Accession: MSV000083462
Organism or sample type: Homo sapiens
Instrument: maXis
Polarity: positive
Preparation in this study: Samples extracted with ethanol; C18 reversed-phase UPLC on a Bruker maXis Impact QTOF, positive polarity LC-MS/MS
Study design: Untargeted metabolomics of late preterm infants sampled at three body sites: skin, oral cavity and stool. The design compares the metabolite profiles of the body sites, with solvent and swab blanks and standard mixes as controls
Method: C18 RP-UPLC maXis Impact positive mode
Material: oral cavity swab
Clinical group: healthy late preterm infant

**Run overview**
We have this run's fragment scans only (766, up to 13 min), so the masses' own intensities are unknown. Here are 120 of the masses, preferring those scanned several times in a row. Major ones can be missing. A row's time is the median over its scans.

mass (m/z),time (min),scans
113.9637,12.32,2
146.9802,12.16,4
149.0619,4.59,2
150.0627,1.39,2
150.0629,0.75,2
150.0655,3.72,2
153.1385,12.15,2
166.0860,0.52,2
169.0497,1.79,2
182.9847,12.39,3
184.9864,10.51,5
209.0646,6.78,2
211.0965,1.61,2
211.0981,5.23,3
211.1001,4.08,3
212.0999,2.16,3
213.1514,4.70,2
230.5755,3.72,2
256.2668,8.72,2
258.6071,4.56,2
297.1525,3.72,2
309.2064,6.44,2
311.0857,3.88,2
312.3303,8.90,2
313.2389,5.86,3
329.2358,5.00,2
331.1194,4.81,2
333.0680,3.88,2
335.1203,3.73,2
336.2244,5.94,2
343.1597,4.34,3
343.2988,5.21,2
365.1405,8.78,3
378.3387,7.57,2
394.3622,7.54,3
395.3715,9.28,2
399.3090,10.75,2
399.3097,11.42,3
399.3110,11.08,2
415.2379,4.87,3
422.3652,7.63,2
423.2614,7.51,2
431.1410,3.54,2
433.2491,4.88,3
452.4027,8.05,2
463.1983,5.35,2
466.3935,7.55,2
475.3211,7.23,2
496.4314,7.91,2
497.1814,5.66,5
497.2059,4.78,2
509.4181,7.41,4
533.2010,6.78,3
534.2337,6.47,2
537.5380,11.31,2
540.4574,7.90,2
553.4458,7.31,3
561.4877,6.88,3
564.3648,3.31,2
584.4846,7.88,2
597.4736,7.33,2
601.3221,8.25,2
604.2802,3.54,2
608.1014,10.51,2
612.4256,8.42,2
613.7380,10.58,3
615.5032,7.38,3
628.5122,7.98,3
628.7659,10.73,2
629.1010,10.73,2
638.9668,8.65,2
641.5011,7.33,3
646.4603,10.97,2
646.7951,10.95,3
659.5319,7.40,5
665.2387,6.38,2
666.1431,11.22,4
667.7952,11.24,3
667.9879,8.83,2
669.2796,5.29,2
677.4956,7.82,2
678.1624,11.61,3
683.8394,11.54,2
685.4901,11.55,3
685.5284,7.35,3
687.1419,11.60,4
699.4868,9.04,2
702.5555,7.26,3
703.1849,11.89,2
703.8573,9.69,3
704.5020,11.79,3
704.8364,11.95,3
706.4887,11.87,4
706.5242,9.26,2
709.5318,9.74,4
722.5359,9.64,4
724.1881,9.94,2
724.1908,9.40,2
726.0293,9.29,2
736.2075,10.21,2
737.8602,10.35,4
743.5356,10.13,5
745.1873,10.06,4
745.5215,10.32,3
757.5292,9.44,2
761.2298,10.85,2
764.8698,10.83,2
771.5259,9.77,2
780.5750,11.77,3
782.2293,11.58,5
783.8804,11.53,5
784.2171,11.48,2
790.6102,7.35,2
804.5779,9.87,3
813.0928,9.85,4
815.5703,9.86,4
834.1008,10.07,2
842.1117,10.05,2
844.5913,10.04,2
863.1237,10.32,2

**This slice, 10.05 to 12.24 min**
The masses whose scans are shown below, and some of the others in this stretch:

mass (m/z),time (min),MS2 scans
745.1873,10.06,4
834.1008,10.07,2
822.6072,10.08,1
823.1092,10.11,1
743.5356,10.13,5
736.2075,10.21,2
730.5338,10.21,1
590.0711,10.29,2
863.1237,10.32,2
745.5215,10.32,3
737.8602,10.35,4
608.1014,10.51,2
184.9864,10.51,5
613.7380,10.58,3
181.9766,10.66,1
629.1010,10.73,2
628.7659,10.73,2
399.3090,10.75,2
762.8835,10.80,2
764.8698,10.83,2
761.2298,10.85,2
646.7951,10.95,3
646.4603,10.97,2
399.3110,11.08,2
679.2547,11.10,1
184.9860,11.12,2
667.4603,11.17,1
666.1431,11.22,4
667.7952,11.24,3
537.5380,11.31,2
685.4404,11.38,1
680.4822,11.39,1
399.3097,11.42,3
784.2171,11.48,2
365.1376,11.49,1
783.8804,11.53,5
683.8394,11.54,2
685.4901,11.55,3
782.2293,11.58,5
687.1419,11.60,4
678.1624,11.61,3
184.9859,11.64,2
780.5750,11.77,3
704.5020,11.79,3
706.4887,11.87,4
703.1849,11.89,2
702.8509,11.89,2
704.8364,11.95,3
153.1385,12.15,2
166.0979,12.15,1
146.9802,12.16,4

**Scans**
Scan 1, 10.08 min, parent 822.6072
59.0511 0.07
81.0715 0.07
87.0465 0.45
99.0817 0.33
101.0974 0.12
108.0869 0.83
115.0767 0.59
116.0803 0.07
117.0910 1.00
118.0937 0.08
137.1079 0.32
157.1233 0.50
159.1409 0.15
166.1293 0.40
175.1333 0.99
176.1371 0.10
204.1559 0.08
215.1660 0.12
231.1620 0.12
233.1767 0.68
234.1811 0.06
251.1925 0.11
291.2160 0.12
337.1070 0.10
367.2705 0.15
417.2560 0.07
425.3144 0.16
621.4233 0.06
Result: Fragments with one fitting formula: 81.0715 C6H9+, 59.0511 C3H7O+. No formula scored well. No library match.

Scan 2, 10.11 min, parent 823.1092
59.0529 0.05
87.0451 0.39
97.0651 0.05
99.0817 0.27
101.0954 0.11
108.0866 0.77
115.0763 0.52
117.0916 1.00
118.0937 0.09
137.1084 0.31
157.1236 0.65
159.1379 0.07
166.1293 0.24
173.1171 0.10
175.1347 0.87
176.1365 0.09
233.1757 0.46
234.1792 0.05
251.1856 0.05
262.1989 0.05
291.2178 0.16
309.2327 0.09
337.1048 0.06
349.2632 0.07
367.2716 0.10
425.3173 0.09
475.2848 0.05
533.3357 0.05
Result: Fragments with one fitting formula: 137.1084 C8H13N2+, 87.0451 C4H7O2+. No formula scored well. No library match.

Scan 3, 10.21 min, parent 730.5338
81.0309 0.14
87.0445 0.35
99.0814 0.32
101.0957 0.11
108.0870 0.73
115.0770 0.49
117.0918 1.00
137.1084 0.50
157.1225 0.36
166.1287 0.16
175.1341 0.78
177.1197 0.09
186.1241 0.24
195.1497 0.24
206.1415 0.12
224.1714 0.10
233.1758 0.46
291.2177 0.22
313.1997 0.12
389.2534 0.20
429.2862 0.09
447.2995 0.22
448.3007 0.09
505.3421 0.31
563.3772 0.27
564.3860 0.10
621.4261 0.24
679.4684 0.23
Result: Fragments with one fitting formula: 137.1084 C8H13N2+, 87.0445 C4H7O2+. No formula scored well. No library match.

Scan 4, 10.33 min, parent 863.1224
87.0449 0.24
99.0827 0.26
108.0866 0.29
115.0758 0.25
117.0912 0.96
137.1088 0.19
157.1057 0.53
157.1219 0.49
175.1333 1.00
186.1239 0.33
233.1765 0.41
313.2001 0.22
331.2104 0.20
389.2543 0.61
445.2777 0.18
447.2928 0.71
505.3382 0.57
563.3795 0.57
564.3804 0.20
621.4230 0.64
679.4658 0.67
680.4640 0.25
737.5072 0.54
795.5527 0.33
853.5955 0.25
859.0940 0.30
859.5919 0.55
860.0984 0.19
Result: Fragments with one fitting formula: 137.1088 C8H13N2+, 87.0449 C4H7O2+. No formula scored well. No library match.

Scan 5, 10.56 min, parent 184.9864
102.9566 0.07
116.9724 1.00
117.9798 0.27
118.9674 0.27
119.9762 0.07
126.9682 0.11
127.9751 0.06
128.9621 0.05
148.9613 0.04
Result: Likely inorganic or metal-containing ion. Confidence 0.80.

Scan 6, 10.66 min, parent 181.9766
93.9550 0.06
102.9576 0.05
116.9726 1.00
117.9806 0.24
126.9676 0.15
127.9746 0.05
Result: Likely inorganic or metal-containing ion. Confidence 0.80.

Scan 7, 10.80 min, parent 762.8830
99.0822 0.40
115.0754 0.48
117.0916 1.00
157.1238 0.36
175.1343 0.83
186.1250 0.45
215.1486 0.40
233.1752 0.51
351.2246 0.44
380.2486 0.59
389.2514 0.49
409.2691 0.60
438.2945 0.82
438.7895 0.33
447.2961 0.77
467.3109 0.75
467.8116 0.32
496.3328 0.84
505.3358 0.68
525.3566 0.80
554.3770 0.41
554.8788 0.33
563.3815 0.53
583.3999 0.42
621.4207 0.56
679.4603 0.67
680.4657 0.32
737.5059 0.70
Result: Fragments with one fitting formula: 99.0822 C6H11O+. No formula scored well. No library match.

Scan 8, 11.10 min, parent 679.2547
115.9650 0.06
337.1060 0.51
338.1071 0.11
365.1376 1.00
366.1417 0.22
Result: Tentative formulas, best first: C40H39O10+ 0.33. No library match.

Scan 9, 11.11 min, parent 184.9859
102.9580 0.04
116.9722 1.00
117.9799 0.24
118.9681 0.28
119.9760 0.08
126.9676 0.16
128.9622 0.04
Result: Likely inorganic or metal-containing ion. Confidence 0.80.

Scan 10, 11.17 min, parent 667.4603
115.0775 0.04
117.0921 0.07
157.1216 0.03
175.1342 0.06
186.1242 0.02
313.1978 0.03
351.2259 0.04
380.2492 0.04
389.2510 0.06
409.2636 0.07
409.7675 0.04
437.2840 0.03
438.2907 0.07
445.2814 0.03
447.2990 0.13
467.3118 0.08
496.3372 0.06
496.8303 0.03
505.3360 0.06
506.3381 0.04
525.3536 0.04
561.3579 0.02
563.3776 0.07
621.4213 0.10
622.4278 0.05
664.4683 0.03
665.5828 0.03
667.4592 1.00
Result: Losses from the precursor: C2H6O to 621.4213. Fragments with one fitting formula: 115.0775 C6H11O2+. No formula scored well. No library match.

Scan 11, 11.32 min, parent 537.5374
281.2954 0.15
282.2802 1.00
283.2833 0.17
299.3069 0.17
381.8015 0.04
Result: [M+H]+ of C34H68N2O2; a weak lead is N-[2-(hexadecanoylamino)ethyl]hexadecanamide, CCCCCCCCCCCCCCCC(=O)NCCNC(=O)CCCCCCCCCCCCCCC or something close to it. Confidence 0.66. Class: Fatty Acyls.
Peak formulas, by exact mass: 281.2954 C18H37N2+; 282.2802 C18H36NO+; 299.3069 C18H39N2O+

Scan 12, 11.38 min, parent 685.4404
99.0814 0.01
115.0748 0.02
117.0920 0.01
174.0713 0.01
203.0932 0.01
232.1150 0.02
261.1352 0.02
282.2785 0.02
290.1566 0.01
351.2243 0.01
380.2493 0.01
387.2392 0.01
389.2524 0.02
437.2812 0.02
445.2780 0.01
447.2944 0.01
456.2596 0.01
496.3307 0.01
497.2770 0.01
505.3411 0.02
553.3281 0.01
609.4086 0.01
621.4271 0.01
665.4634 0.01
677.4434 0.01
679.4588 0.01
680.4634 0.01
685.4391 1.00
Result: Ion formula probably C42H63NaO4P+. This ion alone may not settle the call.

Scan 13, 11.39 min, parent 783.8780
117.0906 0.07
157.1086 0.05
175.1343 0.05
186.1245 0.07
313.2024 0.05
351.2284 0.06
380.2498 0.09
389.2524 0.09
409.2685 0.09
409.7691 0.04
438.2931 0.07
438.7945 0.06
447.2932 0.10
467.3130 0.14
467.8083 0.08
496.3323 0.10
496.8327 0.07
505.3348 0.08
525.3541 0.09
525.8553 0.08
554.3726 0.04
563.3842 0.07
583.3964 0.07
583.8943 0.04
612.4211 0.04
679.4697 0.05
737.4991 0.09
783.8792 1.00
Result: No formula scored well. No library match.

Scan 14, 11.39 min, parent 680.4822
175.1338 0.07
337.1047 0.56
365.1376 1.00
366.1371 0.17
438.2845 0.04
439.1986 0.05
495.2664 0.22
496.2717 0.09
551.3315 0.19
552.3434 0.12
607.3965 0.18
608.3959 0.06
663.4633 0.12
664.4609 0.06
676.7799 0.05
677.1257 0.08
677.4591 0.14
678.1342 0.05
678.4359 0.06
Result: Ion formula probably C42H67NO4P+. A better scan would help confirm this.

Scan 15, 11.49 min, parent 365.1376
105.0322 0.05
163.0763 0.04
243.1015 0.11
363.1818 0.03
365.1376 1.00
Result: Ion formula probably C20H22NaO5+. A better scan would help confirm this. Confidence 0.88.
Peak formulas, by exact mass: 163.0763 C10H11O2+; 365.1376 C20H22NaO5+ (precursor)

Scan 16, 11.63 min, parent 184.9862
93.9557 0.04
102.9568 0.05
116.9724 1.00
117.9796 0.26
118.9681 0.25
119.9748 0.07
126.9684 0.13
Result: Likely inorganic or metal-containing ion. Confidence 0.80.

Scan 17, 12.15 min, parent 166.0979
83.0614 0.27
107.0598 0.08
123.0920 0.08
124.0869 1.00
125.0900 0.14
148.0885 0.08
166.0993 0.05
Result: Ion C8H12N3O+, likely [M+H]+ of C8H11N3O; structure open. Confidence 0.94. Class: Organonitrogen compounds.
Peak formulas, by exact mass: 83.0614 C4H7N2+ loss of C4H5NO; 107.0598 C6H7N2+ loss of C2H5NO; 123.0920 C7H11N2+ loss of HNCO; 124.0869 C6H10N3+ loss of C2H2O; 148.0885 C8H10N3+ loss of H2O; 166.0993 C8H12N3O+ (precursor)
Chance of each structure for C8H11N3O [M+H]+: 5% N-(4,6-dimethylpyrimidin-2-yl)acetamide, CC(=O)Nc1nc(C)cc(C)n1; 5% N-(2,5-dimethylpyrimidin-4-yl)acetamide, CC(=O)Nc1nc(C)ncc1C (in silico); 90% other

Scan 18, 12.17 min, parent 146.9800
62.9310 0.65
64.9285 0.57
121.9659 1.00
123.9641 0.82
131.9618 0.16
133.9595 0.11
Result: Likely inorganic or metal-containing ion. Confidence 0.80.

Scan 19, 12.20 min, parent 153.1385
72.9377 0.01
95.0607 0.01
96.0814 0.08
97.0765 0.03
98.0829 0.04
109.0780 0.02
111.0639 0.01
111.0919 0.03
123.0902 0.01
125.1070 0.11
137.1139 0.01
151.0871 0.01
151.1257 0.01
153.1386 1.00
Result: Composition C9H17N2+; not identified further. Confidence 1.00.
Peak formulas, by exact mass: 95.0607 C5H7N2+ loss of C4H10; 96.0814 C6H10N+ loss of C3H7N; 97.0765 C5H9N2+ loss of C4H8; 109.0780 C6H9N2+ loss of C3H8; 111.0919 C6H11N2+ loss of C3H6; 123.0902 C7H11N2+ loss of C2H6; 125.1070 C7H13N2+ loss of C2H4; 153.1386 C9H17N2+ (precursor)

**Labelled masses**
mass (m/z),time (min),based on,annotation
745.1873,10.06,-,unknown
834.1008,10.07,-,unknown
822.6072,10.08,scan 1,unknown
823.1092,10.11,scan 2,unknown
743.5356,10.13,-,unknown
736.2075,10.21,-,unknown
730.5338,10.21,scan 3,unknown
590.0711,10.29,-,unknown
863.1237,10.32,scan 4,unknown
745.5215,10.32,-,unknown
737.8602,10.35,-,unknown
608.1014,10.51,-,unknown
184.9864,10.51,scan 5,probably an inorganic or metal-containing ion
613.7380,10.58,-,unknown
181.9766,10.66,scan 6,probably an inorganic or metal-containing ion
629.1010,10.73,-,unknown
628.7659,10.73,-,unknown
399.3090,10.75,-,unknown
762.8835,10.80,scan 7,unknown
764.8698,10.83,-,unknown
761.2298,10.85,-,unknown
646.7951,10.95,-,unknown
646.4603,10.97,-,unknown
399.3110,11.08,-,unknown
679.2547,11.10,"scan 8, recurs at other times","unknown (perhaps background, or a peak's tail)"
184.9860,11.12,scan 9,probably an inorganic or metal-containing ion
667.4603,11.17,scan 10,unknown
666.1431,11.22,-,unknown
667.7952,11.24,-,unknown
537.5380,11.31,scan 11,"tentatively N-[2-(hexadecanoylamino)ethyl]hexadecanamide or an isomer, C34H68N2O2 [M+H]+, usually a lab contaminant"
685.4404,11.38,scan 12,tentatively C42H63NaO4P+
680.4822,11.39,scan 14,tentatively C42H67NO4P+
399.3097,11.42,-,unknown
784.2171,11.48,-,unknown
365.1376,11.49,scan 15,tentatively C20H22NaO5+
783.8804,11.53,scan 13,unknown
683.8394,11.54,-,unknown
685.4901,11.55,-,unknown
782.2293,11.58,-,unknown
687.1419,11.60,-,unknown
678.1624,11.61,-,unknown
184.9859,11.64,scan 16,probably an inorganic or metal-containing ion
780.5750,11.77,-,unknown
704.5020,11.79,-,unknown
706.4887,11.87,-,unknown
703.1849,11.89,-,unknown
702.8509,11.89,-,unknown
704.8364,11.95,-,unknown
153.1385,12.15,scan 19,C9H17N2+
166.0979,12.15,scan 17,probably C8H11N3O [M+H]+
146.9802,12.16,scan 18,probably an inorganic or metal-containing ion